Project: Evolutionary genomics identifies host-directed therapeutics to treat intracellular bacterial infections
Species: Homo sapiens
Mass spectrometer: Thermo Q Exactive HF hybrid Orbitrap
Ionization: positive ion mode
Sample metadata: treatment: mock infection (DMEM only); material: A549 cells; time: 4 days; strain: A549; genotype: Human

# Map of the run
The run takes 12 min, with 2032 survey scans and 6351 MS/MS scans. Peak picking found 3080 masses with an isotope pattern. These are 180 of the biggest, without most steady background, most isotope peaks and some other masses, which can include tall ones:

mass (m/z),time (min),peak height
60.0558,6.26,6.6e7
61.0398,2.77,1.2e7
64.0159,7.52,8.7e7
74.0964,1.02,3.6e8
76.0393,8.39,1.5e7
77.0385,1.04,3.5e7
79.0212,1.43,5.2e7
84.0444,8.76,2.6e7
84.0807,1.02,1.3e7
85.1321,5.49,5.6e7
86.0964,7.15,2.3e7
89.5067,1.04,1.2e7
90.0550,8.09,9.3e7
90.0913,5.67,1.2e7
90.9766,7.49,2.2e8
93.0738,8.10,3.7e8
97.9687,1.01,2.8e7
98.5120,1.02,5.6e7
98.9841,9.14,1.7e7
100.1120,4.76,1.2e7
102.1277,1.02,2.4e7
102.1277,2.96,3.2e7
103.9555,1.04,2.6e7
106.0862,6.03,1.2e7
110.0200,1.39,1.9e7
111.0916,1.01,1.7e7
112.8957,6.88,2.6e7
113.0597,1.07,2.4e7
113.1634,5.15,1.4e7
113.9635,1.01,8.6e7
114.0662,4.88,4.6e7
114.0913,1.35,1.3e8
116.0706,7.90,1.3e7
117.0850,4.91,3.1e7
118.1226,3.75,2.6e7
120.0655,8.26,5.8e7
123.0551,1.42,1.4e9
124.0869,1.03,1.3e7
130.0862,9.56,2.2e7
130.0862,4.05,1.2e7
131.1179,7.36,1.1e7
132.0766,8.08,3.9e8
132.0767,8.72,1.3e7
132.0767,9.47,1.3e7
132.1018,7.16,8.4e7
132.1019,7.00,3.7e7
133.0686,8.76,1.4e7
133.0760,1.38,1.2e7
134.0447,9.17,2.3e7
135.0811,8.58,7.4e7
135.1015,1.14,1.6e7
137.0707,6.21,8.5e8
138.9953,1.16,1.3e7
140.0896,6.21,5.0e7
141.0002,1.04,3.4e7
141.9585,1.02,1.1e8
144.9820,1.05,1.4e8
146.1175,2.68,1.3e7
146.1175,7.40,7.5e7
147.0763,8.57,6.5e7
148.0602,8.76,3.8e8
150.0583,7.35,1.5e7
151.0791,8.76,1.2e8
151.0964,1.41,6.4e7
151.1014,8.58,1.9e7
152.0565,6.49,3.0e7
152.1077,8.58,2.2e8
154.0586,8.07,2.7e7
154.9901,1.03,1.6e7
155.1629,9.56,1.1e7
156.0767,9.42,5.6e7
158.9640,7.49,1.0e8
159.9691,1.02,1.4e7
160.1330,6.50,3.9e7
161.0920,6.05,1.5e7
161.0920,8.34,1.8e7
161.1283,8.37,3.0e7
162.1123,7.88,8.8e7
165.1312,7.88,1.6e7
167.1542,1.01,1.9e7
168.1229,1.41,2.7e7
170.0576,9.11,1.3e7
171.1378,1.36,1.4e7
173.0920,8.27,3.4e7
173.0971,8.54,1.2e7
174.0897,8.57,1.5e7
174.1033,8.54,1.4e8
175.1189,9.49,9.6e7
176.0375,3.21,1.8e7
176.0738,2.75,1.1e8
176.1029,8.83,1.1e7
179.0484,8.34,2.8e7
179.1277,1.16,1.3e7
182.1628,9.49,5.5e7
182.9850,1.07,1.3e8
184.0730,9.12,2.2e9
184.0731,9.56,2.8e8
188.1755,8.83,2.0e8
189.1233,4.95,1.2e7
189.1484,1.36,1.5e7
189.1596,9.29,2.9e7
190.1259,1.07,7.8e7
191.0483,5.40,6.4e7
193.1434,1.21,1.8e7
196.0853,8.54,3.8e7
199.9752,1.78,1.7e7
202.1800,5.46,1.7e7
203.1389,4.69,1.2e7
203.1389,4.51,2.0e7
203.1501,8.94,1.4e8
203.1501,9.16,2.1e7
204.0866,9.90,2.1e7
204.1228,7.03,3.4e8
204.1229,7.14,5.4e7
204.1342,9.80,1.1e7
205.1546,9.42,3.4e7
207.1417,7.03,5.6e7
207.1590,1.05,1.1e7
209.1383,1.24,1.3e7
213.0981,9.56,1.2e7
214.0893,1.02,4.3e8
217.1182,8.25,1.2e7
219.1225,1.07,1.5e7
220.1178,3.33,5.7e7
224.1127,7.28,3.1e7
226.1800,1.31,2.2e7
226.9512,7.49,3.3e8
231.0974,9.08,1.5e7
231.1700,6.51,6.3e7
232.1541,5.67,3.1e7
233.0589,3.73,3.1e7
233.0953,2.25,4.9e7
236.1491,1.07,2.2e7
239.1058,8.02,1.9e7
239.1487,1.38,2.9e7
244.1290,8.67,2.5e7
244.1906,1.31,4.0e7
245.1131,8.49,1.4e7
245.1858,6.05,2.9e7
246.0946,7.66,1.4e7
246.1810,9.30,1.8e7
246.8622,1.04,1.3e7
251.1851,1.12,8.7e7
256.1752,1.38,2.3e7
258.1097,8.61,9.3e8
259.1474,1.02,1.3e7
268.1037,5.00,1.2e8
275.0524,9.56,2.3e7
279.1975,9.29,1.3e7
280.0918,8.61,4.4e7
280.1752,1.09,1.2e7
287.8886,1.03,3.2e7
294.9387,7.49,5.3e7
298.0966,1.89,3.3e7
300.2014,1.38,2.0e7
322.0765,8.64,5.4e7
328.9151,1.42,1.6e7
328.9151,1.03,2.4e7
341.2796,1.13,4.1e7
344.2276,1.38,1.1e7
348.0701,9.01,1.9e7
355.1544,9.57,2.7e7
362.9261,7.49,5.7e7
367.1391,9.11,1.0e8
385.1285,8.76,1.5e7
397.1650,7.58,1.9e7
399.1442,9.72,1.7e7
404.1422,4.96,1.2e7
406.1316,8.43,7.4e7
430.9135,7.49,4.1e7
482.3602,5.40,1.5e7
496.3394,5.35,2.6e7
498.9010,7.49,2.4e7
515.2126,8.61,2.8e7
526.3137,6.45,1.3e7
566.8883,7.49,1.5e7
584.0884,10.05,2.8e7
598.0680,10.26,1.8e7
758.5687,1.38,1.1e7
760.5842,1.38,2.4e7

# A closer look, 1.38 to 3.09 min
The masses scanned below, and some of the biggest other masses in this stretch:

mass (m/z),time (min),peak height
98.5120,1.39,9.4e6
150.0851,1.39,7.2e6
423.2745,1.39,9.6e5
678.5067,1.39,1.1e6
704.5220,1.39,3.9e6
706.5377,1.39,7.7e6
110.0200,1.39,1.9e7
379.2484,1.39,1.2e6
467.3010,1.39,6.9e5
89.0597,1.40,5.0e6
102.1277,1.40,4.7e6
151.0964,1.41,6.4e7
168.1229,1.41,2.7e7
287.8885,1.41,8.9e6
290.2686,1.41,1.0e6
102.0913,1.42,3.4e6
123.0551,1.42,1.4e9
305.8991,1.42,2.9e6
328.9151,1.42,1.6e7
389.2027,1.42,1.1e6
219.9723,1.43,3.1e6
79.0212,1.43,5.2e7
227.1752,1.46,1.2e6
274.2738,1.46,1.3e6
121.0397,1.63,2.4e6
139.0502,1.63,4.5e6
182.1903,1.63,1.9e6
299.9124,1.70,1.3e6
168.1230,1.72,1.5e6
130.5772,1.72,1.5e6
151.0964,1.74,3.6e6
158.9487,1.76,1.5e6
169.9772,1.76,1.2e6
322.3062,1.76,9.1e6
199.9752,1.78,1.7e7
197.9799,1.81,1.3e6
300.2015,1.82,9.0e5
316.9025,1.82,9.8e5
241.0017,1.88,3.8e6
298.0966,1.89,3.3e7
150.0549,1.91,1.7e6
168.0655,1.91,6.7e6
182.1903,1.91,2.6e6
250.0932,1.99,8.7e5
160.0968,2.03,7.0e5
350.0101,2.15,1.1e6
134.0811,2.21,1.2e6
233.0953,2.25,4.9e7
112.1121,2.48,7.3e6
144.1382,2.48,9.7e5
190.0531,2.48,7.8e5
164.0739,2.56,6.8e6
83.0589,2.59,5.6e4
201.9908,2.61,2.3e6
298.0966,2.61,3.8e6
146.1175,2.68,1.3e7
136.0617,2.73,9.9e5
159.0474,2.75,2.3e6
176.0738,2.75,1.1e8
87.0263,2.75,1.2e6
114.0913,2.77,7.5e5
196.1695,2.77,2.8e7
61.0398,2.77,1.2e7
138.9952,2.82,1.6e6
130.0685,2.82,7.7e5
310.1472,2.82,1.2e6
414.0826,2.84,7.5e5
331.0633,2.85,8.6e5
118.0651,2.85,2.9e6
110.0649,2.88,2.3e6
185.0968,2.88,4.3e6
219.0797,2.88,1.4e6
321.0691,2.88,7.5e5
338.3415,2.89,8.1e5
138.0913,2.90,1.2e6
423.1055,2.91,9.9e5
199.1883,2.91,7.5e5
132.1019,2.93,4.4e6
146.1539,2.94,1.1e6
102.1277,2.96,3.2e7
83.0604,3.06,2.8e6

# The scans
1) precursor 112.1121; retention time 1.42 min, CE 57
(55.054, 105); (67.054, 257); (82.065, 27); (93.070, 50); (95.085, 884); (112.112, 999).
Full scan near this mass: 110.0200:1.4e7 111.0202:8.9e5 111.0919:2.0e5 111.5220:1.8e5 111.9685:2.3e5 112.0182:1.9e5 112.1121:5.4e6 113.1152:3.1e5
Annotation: The ion is C7H14N+.
Peak formulas, by exact mass: 55.054: C4H7+ (loss of C3H7N); 67.054: C5H7+ (loss of C2H7N); 95.085: C7H11+ (loss of NH3); 112.112: C7H14N+ (precursor)

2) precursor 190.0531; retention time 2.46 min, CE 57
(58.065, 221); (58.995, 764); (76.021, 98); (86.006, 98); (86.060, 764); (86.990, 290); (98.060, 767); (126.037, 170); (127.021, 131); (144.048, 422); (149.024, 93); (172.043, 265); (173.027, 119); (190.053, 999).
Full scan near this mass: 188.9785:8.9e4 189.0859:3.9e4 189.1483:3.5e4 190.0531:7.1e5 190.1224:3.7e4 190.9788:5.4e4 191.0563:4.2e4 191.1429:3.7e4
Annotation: The ion is C7H12NO3S+. Likely class: Carboxylic acids and derivatives.
Peak formulas, by exact mass: 58.065: C3H8N+; 58.995: C2H3S+; 76.021: C2H6NS+; 86.006: C3H4NS+; 86.060: C4H8NO+; 86.990: C3H3OS+; 98.060: C5H8NO+ (loss of C2H4O2S); 126.037: C6H8NS+ (loss of CH2O2 + H2O); 127.021: C6H7OS+ (loss of CH5NO2); 144.048: C6H10NOS+ (loss of CH2O2); 172.043: C7H10NO2S+ (loss of H2O); 173.027: C7H9O3S+ (loss of NH3); 190.053: C7H12NO3S+ (precursor)

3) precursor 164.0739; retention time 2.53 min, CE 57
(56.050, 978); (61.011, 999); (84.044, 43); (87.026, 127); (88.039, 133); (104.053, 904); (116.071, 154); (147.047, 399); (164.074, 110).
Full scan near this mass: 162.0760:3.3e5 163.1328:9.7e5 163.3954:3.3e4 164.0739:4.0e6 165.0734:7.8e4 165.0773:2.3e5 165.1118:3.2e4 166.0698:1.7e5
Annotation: Neutral formula C6H13NO2S ([M+H]+); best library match Methionine methyl ester, SMILES COC(=O)C(N)CCSC.
Peak formulas, by exact mass: 56.050: C3H6N+; 61.011: C2H5S+; 84.044: C4H6NO+; 87.026: C4H7S+ (loss of C2H7NO2); 88.039: C3H6NO2+ (loss of C3H8S); 104.053: C4H10NS+ (loss of C2H4O2); 116.071: C5H10NO2+ (loss of CH4S); 147.047: C6H11O2S+ (loss of NH3); 164.074: C6H14NO2S+ (precursor)

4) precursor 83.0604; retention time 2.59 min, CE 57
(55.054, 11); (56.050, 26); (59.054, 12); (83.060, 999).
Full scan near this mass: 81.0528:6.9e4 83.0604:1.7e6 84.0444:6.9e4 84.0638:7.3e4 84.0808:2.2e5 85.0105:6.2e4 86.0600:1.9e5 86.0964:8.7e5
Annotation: C4H7N2+; most likely C4H6N2 as [M+H]+. No structure assigned.
Possible structures for C4H6N2 [M+H]+ (probability): Fomepizole, Cc1cn[nH]c1, p=32%; 4-methylimidazole, Cc1cnc[nH]1, p=6%; N-methylpyrazole, Cn1cccn1, p=3%; other, p=59%
Peak formulas, by exact mass: 56.050: C3H6N+ (loss of HCN); 83.060: C4H7N2+ (precursor)

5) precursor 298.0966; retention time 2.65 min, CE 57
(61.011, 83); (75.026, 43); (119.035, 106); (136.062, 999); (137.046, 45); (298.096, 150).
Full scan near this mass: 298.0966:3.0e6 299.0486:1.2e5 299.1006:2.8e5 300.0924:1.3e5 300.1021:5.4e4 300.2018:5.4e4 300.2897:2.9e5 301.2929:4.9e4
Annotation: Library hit: 5'-methylthioadenosine; C11H15N5O3S; [M+H]+; CSCC1OC(n2cnc3c(N)ncnc32)C(O)C1O.
Peak formulas, by exact mass: 61.011: C2H5S+; 75.026: C3H7S+; 119.035: C5H3N4+; 136.062: C5H6N5+ protonated adenine; 137.046: C5H5N4O+; 298.096: C11H16N5O3S+ (precursor)

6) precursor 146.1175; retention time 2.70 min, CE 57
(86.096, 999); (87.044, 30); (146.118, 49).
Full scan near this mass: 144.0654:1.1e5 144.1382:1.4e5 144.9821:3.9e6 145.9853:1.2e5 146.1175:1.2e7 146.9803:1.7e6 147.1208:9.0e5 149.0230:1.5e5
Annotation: The ion is C7H16NO2+. Likely class: Carboxylic acids and derivatives.
Peak formulas, by exact mass: 86.096: C5H12N+ (loss of C2H4O2); 146.118: C7H16NO2+ (precursor)

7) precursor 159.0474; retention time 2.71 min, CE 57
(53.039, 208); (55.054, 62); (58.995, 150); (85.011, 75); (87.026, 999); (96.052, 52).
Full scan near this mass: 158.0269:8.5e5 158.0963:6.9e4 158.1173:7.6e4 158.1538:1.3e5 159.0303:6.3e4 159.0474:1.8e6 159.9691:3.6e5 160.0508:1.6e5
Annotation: The ion is C7H11O2S+.
Peak formulas, by exact mass: 53.039: C4H5+; 55.054: C4H7+; 58.995: C2H3S+; 85.011: C4H5S+ (loss of C3H6O2); 87.026: C4H7S+ (loss of C3H4O2)

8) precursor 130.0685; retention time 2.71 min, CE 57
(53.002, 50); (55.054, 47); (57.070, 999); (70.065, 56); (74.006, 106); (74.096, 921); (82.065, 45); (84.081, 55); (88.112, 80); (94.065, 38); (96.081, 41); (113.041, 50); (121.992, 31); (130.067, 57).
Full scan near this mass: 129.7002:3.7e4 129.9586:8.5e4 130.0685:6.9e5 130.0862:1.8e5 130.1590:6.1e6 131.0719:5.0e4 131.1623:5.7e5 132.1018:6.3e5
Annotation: The ion is C6H12NS+. Possibly formed in the source.
Peak formulas, by exact mass: 55.054: C4H7+ (loss of C2H5NS); 57.070: C4H9+ (loss of C2H3NS); 70.065: C4H8N+ (loss of C2H4S); 74.006: C2H4NS+ (loss of C4H8); 82.065: C5H8N+ (loss of CH4S); 84.081: C5H10N+ (loss of CH2S); 96.081: C6H10N+ (loss of H2S); 113.041: C6H9S+ (loss of NH3)

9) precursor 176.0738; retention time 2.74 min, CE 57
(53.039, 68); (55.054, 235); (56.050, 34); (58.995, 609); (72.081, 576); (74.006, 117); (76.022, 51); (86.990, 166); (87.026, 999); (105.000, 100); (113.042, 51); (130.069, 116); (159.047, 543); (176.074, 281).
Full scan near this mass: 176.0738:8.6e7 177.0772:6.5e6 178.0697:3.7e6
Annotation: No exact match. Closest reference: S-allyl-L-cysteine, C=CCSCC(N)C(=O)O ([M+H]+ 162.0583), shifted by +14.0157 (+CH2). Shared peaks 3, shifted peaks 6. Likely C7H13NO2S, observed as [M+H]+. Reads as one more CH2 (methylated form or homolog). Treat the relationship as a lead only.
Peak formulas, by exact mass: 55.054: C4H7+; 56.050: C3H6N+; 58.995: C2H3S+; 74.006: C2H4NS+; 86.990: C3H3OS+ (loss of C4H11NO); 87.026: C4H7S+ (loss of C3H7NO2); 113.042: C6H9S+ (loss of CH5NO2); 130.069: C6H12NS+ (loss of CH2O2); 159.047: C7H11O2S+ (loss of NH3); 176.074: C7H14NO2S+ (precursor)

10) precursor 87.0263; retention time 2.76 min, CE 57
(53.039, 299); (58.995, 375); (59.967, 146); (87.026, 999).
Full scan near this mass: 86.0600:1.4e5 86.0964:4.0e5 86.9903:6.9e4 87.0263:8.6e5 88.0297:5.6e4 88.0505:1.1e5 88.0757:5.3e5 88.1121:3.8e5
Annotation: Comes out with scan 9, whose fragments include this mass, so it may be a piece formed before the scan. Going by this scan only: The ion is C4H7S+.
Peak formulas, by exact mass: 53.039: C4H5+ (loss of H2S); 58.995: C2H3S+ (loss of C2H4); 87.026: C4H7S+ (precursor)

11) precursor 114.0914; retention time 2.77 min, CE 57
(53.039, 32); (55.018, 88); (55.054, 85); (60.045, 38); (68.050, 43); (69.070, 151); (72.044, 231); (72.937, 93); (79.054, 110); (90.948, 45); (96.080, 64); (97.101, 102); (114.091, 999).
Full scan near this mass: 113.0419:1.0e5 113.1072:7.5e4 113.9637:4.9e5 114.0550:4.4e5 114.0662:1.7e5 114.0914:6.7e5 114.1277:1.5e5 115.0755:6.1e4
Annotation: The ion is C6H12NO+.
Possible structures (probability): Caprolactam, OC1=NCCCCC1 as [M+H]+, p=35%; Leucine, CC(C)CC(N)C(=O)O as [M+H-H2O]+, p=8%; Aminocaproic acid, NCCCCCC(=O)O as [M+H-H2O]+, p=5%; other, p=52%
Peak formulas, by exact mass: 53.039: C4H5+ (loss of C2H7NO); 55.018: C3H3O+ (loss of C3H9N); 55.054: C4H7+ (loss of C2H5NO); 60.045: C2H6NO+ (loss of C4H6); 68.050: C4H6N+ (loss of C2H6O); 69.070: C5H9+ (loss of CH3NO); 72.044: C3H6NO+ (loss of C3H6); 79.054: C6H7+ (loss of H2O + NH3); 96.080: C6H10N+ (loss of H2O); 114.091: C6H12NO+ (precursor)

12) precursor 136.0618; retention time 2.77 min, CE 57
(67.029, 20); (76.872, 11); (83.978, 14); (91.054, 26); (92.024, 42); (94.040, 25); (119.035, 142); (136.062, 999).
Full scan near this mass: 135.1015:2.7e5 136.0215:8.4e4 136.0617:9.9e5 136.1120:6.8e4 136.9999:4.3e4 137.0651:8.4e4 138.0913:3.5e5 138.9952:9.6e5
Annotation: The ion is C5H6N5+.
Peak formulas, by exact mass: 67.029: C3H3N2+ (loss of C2H3N3); 92.024: C4H2N3+ (loss of CH4N2); 94.040: C4H4N3+ (loss of CH2N2); 119.035: C5H3N4+ (loss of NH3); 136.062: C5H6N5+ (precursor)

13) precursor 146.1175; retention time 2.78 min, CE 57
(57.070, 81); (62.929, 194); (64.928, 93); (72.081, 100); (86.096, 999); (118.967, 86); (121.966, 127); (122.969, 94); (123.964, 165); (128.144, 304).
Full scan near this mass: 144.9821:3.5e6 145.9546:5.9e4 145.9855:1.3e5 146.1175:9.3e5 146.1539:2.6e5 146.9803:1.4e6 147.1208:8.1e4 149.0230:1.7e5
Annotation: The ion is C7H16NO2+.
Peak formulas, by exact mass: 57.070: C4H9+ (loss of C3H7NO2); 72.081: C4H10N+ (loss of C3H6O2); 86.096: C5H12N+ (loss of C2H4O2)

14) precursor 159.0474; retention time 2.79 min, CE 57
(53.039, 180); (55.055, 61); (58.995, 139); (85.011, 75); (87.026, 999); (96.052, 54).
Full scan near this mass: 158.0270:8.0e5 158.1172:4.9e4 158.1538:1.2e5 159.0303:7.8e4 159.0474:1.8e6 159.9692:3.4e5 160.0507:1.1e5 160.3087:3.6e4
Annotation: Appears at about the same time as scan 9, and the two masses fit one molecule, C7H13NO2S, as [M+H]+ there and [M+H-NH3]+ here. So this ion is probably C7H11O2S+.
Peak formulas, by exact mass: 53.039: C4H5+; 55.055: C4H7+; 58.995: C2H3S+; 85.011: C4H5S+ (loss of C3H6O2); 87.026: C4H7S+ (loss of C3H4O2)

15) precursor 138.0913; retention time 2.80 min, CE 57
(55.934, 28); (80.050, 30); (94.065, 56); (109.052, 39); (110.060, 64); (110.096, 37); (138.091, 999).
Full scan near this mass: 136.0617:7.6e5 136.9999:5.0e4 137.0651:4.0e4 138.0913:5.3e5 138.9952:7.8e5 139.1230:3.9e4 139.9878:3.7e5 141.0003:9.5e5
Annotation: C8H12NO+; most likely C8H11NO as [M+H]+. No structure assigned.
Possible structures for C8H11NO [M+H]+ (probability): 2,3,4,6-tetrahydro-1H-pyrano[3,4-b]pyridine, C1=C2CCCNC2=COC1, p=7%; o-phenetidine, CCOc1ccccc1N, p=4%; other, p=89%
Peak formulas, by exact mass: 80.050: C5H6N+ (loss of C3H6O); 94.065: C6H8N+ (loss of C2H4O); 109.052: C6H7NO+•; 110.060: C6H8NO+ (loss of C2H4); 110.096: C7H12N+ (loss of CO); 138.091: C8H12NO+ (precursor)

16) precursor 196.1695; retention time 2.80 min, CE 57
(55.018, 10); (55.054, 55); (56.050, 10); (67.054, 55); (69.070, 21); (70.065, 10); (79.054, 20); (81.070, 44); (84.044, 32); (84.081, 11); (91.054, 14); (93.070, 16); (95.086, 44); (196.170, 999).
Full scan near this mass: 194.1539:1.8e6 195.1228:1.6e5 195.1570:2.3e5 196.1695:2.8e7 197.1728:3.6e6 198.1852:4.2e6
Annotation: C12H22NO+; most likely C12H21NO as [M+H]+. No structure assigned.
Possible structures for C12H21NO [M+H]+ (probability): 5-[(E)-oct-1-enyl]pyrrolidin-2-one, CCCCCCC=CC1CCC(=O)N1, p=16%; other, p=84%
Peak formulas, by exact mass: 55.018: C3H3O+; 55.054: C4H7+; 56.050: C3H6N+; 67.054: C5H7+; 69.070: C5H9+; 70.065: C4H8N+; 79.054: C6H7+; 81.070: C6H9+; 84.044: C4H6NO+; 84.081: C5H10N+; 91.054: C7H7+; 93.070: C7H9+; 95.086: C7H11+; 196.170: C12H22NO+ (precursor)

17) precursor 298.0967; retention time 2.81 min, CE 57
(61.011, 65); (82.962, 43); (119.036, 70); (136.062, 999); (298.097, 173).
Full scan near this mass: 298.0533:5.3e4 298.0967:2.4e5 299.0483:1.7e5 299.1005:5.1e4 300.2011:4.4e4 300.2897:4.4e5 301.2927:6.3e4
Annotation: The ion is C11H16N5O3S+.
Possible structures for C11H15N5O3S [M+H]+ (probability): 5'-methylthioadenosine, CSCC1OC(n2cnc3c(N)ncnc32)C(O)C1O, p=7%; 2-(6-aminopurin-9-yl)-5-(1-sulfanylethyl)oxolane-3,4-diol, CC(S)C1OC(n2cnc3c(N)ncnc32)C(O)C1O, p=3%; other, p=90%
Peak formulas, by exact mass: 61.011: C2H5S+; 136.062: C5H6N5+; 298.097: C11H16N5O3S+ (precursor)

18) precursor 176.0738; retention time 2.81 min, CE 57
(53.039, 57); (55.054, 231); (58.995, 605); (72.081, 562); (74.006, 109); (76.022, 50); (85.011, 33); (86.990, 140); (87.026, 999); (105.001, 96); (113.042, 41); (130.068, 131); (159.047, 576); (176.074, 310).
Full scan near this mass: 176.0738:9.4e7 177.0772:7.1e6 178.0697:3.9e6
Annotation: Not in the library, but it fragments like S-allyl-L-cysteine (C=CCSCC(N)C(=O)O) offset by +14.0157 = +CH2. (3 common, 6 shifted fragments) Ion C7H14NO2S+, neutral C7H13NO2S. Suggests one more CH2 (methylated form or homolog). The link is tentative.
Peak formulas, by exact mass: 55.054: C4H7+; 58.995: C2H3S+; 74.006: C2H4NS+; 86.990: C3H3OS+ (loss of C4H11NO); 87.026: C4H7S+ (loss of C3H7NO2); 113.042: C6H9S+ (loss of CH5NO2); 130.068: C6H12NS+ (loss of CH2O2); 159.047: C7H11O2S+ (loss of NH3); 176.074: C7H14NO2S+ (precursor)

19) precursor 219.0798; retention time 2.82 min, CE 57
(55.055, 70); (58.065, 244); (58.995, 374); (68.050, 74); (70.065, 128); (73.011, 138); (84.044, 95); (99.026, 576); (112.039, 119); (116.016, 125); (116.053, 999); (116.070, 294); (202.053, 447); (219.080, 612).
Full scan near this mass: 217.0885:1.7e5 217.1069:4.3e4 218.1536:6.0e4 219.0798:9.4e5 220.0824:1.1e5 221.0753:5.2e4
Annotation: C8H15N2O3S+; most likely C8H14N2O3S as [M+H]+. No structure assigned.
Possible structures for C8H14N2O3S [M+H]+ (probability): CC1(C)NC(C(=O)NCC(=O)O)CS1 (in silico), p=11%; C=CCSCC(N)C(=O)NCC(=O)O (in silico), p=5%; other, p=84%
Peak formulas, by exact mass: 55.055: C4H7+; 58.065: C3H8N+; 58.995: C2H3S+; 68.050: C4H6N+; 70.065: C4H8N+; 73.011: C3H5S+; 84.044: C4H6NO+; 99.026: C5H7S+; 112.039: C5H6NO2+; 116.016: C4H6NOS+; 116.053: C5H10NS+; 116.070: C5H10NO2+; 202.053: C8H12NO3S+ (loss of NH3); 219.080: C8H15N2O3S+ (precursor)

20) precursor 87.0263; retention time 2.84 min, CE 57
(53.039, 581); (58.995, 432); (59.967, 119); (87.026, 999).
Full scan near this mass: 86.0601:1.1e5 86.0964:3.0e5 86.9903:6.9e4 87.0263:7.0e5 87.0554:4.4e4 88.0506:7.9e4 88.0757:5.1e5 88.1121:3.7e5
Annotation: Elutes with scan 9, which has this ion among its fragments, so it may be a piece formed before the scan. From this scan alone: The ion is C4H7S+.
Peak formulas, by exact mass: 53.039: C4H5+ (loss of H2S); 58.995: C2H3S+ (loss of C2H4); 87.026: C4H7S+ (precursor)

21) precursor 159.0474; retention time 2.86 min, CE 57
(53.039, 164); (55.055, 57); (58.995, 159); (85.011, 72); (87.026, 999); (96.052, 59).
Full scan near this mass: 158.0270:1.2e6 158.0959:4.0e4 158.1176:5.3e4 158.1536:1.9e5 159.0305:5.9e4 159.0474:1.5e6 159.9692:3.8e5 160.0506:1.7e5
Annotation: Elutes with scan 9, and the two masses fit one molecule, C7H13NO2S, as [M+H]+ there and [M+H-NH3]+ here. That would make the ion C7H11O2S+.
Peak formulas, by exact mass: 53.039: C4H5+; 55.055: C4H7+; 58.995: C2H3S+; 85.011: C4H5S+ (loss of C3H6O2); 87.026: C4H7S+ (loss of C3H4O2)

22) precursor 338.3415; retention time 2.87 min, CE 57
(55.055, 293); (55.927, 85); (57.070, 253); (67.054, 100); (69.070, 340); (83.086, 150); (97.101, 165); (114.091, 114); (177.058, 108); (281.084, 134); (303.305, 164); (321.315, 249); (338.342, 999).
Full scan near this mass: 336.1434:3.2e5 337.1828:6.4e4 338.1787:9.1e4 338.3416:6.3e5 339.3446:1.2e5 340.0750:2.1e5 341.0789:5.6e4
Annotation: The ion is C22H44NO+.
Peak formulas, by exact mass: 55.055: C4H7+; 57.070: C4H9+; 67.054: C5H7+; 69.070: C5H9+; 83.086: C6H11+; 97.101: C7H13+; 114.091: C6H12NO+; 303.305: C22H39+ (loss of H2O + NH3); 321.315: C22H41O+ (loss of NH3); 338.342: C22H44NO+ (precursor)

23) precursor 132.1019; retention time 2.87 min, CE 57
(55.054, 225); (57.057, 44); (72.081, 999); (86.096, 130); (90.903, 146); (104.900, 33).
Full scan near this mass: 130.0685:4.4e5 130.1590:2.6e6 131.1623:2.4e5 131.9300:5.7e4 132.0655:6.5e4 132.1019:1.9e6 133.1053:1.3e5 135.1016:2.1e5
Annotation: C6H14NO2+; most likely C6H13NO2 as [M+H]+. No structure assigned.
Possible structures for C6H13NO2 [M+H]+ (probability): Valine methyl ester, COC(=O)C(N)C(C)C, p=46%; beta-Homovaline, CC(C)C(N)CC(=O)O, p=4%; other, p=50%
Peak formulas, by exact mass: 55.054: C4H7+ (loss of C2H7NO2); 72.081: C4H10N+ (loss of C2H4O2); 86.096: C5H12N+ (loss of CH2O2)

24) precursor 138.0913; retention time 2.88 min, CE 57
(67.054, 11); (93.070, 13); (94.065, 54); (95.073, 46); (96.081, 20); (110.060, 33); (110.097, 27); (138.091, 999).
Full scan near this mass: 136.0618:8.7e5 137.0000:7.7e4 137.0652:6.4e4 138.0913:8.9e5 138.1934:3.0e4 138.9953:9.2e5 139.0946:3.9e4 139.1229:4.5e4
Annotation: C8H12NO+; most likely C8H11NO as [M+H]+. No structure assigned.
Peak formulas, by exact mass: 67.054: C5H7+ (loss of C3H5NO); 93.070: C7H9+ (loss of CH3NO); 94.065: C6H8N+ (loss of C2H4O); 96.081: C6H10N+ (loss of C2H2O); 110.060: C6H8NO+ (loss of C2H4); 110.097: C7H12N+ (loss of CO); 138.091: C8H12NO+ (precursor)

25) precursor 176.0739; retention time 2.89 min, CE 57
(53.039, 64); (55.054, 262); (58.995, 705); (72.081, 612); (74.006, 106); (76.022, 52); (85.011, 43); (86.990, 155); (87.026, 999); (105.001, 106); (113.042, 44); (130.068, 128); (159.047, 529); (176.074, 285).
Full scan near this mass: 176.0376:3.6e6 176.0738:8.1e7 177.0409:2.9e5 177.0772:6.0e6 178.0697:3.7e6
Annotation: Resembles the [M+H]+ spectrum of S-allyl-L-cysteine (C=CCSCC(N)C(=O)O, m/z 162.0583); the precursor differs by +CH2. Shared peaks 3, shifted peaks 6. That gives C7H13NO2S ([M+H]+). Treat the relationship as a lead only.
Peak formulas, by exact mass: 55.054: C4H7+; 58.995: C2H3S+; 74.006: C2H4NS+; 86.990: C3H3OS+ (loss of C4H11NO); 87.026: C4H7S+ (loss of C3H7NO2); 113.042: C6H9S+ (loss of CH5NO2); 130.068: C6H12NS+ (loss of CH2O2); 159.047: C7H11O2S+ (loss of NH3); 176.074: C7H14NO2S+ (precursor)

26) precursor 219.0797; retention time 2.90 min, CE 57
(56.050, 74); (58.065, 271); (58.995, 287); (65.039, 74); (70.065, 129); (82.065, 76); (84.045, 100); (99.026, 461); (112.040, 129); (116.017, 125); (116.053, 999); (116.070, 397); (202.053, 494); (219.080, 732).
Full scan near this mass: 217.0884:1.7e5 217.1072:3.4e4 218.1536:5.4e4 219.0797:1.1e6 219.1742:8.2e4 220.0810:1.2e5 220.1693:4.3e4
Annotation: C8H15N2O3S+; most likely C8H14N2O3S as [M+H]+. No structure assigned.
Possible structures for C8H14N2O3S [M+H]+ (probability): CC1(C)NC(C(=O)NCC(=O)O)CS1 (in silico), p=11%; C=CCSCC(N)C(=O)NCC(=O)O (in silico), p=5%; other, p=84%
Peak formulas, by exact mass: 56.050: C3H6N+; 58.065: C3H8N+; 58.995: C2H3S+; 65.039: C5H5+; 70.065: C4H8N+; 82.065: C5H8N+; 84.045: C4H6NO+; 99.026: C5H7S+; 112.040: C5H6NO2+; 116.017: C4H6NOS+; 116.053: C5H10NS+; 116.070: C5H10NO2+; 202.053: C8H12NO3S+ (loss of NH3); 219.080: C8H15N2O3S+ (precursor)

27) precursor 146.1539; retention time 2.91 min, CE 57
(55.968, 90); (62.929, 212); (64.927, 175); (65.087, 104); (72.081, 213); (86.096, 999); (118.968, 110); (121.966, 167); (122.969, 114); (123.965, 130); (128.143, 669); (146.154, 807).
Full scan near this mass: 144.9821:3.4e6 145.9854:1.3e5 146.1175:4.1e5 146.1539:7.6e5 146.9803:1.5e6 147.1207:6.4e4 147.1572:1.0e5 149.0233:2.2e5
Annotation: C8H20NO+; most likely C8H19NO as [M+H]+. No structure assigned.
Possible structures for C8H19NO [M+H]+ (probability): N,N-dibutylhydroxylamine, CCCCN(O)CCCC, p=7%; 4-(butylamino)butan-2-ol, CCCCNCCC(C)O, p=5%; other, p=88%
Peak formulas, by exact mass: 72.081: C4H10N+ (loss of C4H10O); 86.096: C5H12N+ (loss of C3H8O); 128.143: C8H18N+ (loss of H2O); 146.154: C8H20NO+ (precursor)

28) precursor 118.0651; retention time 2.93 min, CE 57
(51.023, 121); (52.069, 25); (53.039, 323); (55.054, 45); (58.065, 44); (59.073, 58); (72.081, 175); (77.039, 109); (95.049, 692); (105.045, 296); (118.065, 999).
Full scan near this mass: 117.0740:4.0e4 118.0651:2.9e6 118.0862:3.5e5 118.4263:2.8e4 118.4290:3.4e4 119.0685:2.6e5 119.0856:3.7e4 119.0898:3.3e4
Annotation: The ion is C8H8N+.

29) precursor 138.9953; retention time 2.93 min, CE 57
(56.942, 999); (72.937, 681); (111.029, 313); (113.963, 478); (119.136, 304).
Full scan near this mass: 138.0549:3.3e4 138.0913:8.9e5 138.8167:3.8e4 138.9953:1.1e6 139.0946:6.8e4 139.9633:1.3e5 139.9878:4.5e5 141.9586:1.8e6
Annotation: Reads as inorganic or metal-containing ion.

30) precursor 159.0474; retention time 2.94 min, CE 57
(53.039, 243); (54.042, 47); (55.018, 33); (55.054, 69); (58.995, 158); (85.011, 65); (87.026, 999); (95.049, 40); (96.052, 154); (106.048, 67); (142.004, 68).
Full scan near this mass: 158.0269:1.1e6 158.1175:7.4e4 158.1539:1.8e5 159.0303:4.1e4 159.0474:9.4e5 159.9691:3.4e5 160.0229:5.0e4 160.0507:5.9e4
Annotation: This mass peaks at the same time as that of scan 9, and the two masses fit one molecule, C7H13NO2S, as [M+H]+ there and [M+H-NH3]+ here. The ion is then C7H11O2S+.
Possible structures for C7H10O2S [M+H]+ (probability): 2-(thiiran-2-yl)ethyl prop-2-enoate, C=CC(=O)OCCC1CS1, p=28%; 4-sulfanylidenebutyl prop-2-enoate, C=CC(=O)OCCCC=S, p=22%; thiolan-3-yl prop-2-enoate, C=CC(=O)OC1CCSC1, p=13%; other, p=37%
Peak formulas, by exact mass: 53.039: C4H5+; 55.054: C4H7+; 58.995: C2H3S+; 85.011: C4H5S+ (loss of C3H6O2); 87.026: C4H7S+ (loss of C3H4O2); 95.049: C6H7O+ (loss of CH4OS)

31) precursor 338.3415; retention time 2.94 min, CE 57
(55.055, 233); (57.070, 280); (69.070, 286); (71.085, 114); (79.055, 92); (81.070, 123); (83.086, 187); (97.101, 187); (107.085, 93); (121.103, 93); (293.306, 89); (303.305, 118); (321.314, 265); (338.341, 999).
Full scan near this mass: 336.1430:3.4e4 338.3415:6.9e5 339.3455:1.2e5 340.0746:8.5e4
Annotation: The ion is C22H44NO+.
Peak formulas, by exact mass: 55.055: C4H7+; 57.070: C4H9+; 69.070: C5H9+; 71.085: C5H11+; 79.055: C6H7+; 81.070: C6H9+; 83.086: C6H11+; 97.101: C7H13+; 107.085: C8H11+; 303.305: C22H39+ (loss of H2O + NH3); 321.314: C22H41O+ (loss of NH3); 338.341: C22H44NO+ (precursor)

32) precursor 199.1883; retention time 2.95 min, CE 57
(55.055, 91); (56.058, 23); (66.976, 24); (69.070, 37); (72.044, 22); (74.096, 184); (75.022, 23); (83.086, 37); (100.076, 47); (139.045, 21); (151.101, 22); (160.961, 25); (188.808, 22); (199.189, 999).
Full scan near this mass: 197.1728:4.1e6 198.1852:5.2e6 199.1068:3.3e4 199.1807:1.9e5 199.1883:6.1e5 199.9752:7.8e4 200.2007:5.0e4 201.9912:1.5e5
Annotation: [M+H]+ of C12H23NO; best candidate, uncertain: Azacyclotridecan-2-one, O=C1CCCCCCCCCCCN1. What was isolated is the M+1 isotope of that ion.

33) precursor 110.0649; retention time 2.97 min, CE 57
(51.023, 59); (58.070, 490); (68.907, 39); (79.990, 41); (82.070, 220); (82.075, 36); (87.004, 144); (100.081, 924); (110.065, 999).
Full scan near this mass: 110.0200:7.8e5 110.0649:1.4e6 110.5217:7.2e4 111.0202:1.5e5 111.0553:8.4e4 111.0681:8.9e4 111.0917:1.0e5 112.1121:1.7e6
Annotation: Neutral losses: CO to 82.070. No confident formula. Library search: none.

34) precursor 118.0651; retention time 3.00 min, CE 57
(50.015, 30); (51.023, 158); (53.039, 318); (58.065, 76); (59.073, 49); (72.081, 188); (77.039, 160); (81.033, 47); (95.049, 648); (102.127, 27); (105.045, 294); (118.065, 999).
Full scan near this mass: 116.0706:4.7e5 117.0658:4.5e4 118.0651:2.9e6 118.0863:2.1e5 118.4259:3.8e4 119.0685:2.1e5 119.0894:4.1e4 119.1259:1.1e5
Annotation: The ion is C8H8N+.

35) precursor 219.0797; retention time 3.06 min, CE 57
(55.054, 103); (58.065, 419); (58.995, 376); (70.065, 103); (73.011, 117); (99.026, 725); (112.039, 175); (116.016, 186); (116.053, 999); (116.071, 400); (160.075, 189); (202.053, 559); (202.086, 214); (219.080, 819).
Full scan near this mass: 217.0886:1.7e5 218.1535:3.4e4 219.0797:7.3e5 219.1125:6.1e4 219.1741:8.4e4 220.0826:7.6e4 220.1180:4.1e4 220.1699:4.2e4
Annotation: C8H15N2O3S+; most likely C8H14N2O3S as [M+H]+. No structure assigned.
Possible structures for C8H14N2O3S [M+H]+ (probability): CC1(C)NC(C(=O)NCC(=O)O)CS1 (in silico), p=11%; C=CCSCC(N)C(=O)NCC(=O)O (in silico), p=5%; other, p=84%
Peak formulas, by exact mass: 55.054: C4H7+; 58.065: C3H8N+; 58.995: C2H3S+; 70.065: C4H8N+; 73.011: C3H5S+; 99.026: C5H7S+; 112.039: C5H6NO2+; 116.016: C4H6NOS+; 116.053: C5H10NS+; 116.071: C5H10NO2+; 202.053: C8H12NO3S+ (loss of NH3); 219.080: C8H15N2O3S+ (precursor)

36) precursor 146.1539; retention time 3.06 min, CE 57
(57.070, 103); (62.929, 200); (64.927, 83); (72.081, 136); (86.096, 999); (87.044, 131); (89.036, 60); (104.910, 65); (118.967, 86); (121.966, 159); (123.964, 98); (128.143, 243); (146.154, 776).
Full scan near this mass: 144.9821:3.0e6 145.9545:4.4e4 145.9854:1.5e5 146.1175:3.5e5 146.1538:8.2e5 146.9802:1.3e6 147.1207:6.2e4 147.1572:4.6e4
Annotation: C8H20NO+; most likely C8H19NO as [M+H]+. No structure assigned.
Possible structures for C8H19NO [M+H]+ (probability): N,N-dibutylhydroxylamine, CCCCN(O)CCCC, p=7%; 4-(butylamino)butan-2-ol, CCCCNCCC(C)O, p=5%; other, p=88%
Peak formulas, by exact mass: 57.070: C4H9+ (loss of C4H11NO); 72.081: C4H10N+ (loss of C4H10O); 86.096: C5H12N+ (loss of C3H8O); 128.143: C8H18N+ (loss of H2O); 146.154: C8H20NO+ (precursor)

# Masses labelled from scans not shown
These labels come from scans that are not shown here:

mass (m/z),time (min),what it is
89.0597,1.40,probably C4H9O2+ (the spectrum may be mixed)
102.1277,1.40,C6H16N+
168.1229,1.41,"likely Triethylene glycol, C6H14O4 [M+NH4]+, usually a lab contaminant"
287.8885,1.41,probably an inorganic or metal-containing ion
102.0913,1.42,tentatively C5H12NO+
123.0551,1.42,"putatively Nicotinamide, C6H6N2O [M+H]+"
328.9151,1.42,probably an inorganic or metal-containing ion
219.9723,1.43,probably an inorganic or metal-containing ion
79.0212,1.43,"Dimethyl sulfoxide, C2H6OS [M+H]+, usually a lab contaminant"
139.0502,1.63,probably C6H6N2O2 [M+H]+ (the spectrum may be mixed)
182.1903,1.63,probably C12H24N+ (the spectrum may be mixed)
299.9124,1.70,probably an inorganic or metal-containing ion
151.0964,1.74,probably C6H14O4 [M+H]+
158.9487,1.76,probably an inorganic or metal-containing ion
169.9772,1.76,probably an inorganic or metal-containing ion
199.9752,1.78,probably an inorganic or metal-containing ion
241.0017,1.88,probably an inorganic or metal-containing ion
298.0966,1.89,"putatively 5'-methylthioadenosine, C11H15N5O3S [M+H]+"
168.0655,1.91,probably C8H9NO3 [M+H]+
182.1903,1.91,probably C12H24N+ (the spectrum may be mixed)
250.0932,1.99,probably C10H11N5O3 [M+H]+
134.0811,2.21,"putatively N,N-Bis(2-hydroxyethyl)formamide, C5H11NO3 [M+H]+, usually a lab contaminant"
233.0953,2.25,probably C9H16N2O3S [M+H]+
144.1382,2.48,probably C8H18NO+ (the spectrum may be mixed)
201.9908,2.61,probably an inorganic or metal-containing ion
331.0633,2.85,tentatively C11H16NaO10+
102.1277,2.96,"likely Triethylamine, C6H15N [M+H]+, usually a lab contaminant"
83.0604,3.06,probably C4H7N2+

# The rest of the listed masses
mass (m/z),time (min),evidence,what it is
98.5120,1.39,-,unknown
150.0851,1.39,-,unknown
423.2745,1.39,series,"likely an ethoxylated polymer, one of a series 44.026 Da apart in neutral mass"
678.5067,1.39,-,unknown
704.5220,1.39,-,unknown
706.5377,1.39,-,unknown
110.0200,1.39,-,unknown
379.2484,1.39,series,"likely an ethoxylated polymer, one of a series 44.026 Da apart in neutral mass"
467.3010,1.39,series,"likely an ethoxylated polymer, one of a series 44.026 Da apart in neutral mass"
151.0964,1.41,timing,"probably [M+H]+ of the molecule that gives 168.1229 (likely Triethylene glycol), usually a lab contaminant"
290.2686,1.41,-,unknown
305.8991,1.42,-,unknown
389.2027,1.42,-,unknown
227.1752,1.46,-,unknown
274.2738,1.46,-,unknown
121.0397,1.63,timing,probably [M+H-H2O]+ of the molecule that gives 139.0502 (C6H6N2O2)
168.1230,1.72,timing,probably [M+NH4]+ of the molecule that gives 151.0964 (C6H14O4)
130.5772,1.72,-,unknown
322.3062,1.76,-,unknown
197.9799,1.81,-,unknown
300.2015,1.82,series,"likely an ethoxylated polymer, one of a series 44.026 Da apart in neutral mass"
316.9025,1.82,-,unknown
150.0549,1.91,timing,probably [M+H-H2O]+ of the molecule that gives 168.0655 (C8H9NO3)
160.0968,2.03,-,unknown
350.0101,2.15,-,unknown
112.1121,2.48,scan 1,C7H14N+
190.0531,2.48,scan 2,C7H12NO3S+
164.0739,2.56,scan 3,"putatively Methionine methyl ester, C6H13NO2S [M+H]+"
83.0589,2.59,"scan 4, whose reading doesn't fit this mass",unknown
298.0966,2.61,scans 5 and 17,"putatively 5'-methylthioadenosine, C11H15N5O3S [M+H]+"
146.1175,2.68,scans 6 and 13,C7H16NO2+
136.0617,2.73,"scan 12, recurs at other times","C5H6N5+ (perhaps background, or a peak's tail)"
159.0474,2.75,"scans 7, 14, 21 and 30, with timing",probably [M+H-NH3]+ of the molecule that gives 176.0738 (C7H13NO2S)
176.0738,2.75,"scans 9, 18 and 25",probably C7H13NO2S [M+H]+
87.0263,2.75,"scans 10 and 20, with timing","C4H7S+, probably an in-source fragment of the molecule that gives 176.0738 (C7H13NO2S)"
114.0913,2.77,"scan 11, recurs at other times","C6H12NO+ (perhaps background, or a peak's tail)"
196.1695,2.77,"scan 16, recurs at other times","probably C12H21NO [M+H]+ (perhaps background, or a peak's tail)"
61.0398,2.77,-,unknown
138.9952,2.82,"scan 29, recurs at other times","probably an inorganic or metal-containing ion (perhaps background, or a peak's tail)"
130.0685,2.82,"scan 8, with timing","C6H12NS+, probably an in-source fragment of the molecule that gives 176.0738 (C7H13NO2S)"
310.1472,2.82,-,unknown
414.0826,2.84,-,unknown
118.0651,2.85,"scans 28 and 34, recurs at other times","probably C8H8N+ (perhaps background, or a peak's tail)"
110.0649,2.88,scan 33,unknown
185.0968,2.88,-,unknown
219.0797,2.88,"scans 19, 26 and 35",probably C8H14N2O3S [M+H]+
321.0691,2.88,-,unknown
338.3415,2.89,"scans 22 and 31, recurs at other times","C22H44NO+ (perhaps background, or a peak's tail)"
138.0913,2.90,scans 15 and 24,probably C8H11NO [M+H]+
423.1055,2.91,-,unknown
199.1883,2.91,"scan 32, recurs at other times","perhaps an isotope peak of C12H24NO+ (perhaps background, or a peak's tail)"
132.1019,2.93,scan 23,probably C6H13NO2 [M+H]+
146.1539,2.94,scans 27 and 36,probably C8H19NO [M+H]+

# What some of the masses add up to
- At 1.41 min, 2 masses probably come from one molecule, likely Triethylene glycol (C6H14O4), usually a lab contaminant: 168.1229 [M+NH4]+ and 151.0964 [M+H]+.
- At 1.63 min, 2 masses probably come from one molecule, C6H6N2O2: 139.0502 [M+H]+ and 121.0397 [M+H-H2O]+.
- At 1.74 min, 2 masses probably come from one molecule, C6H14O4: 151.0964 [M+H]+ and 168.1230 [M+NH4]+.
- At 1.91 min, 2 masses probably come from one molecule, C8H9NO3: 168.0655 [M+H]+ and 150.0549 [M+H-H2O]+.
- At 2.75 min, 4 masses probably come from one molecule, C7H13NO2S: 176.0738 [M+H]+, 159.0474 [M+H-NH3]+, 87.0263 fragment and 130.0685 fragment.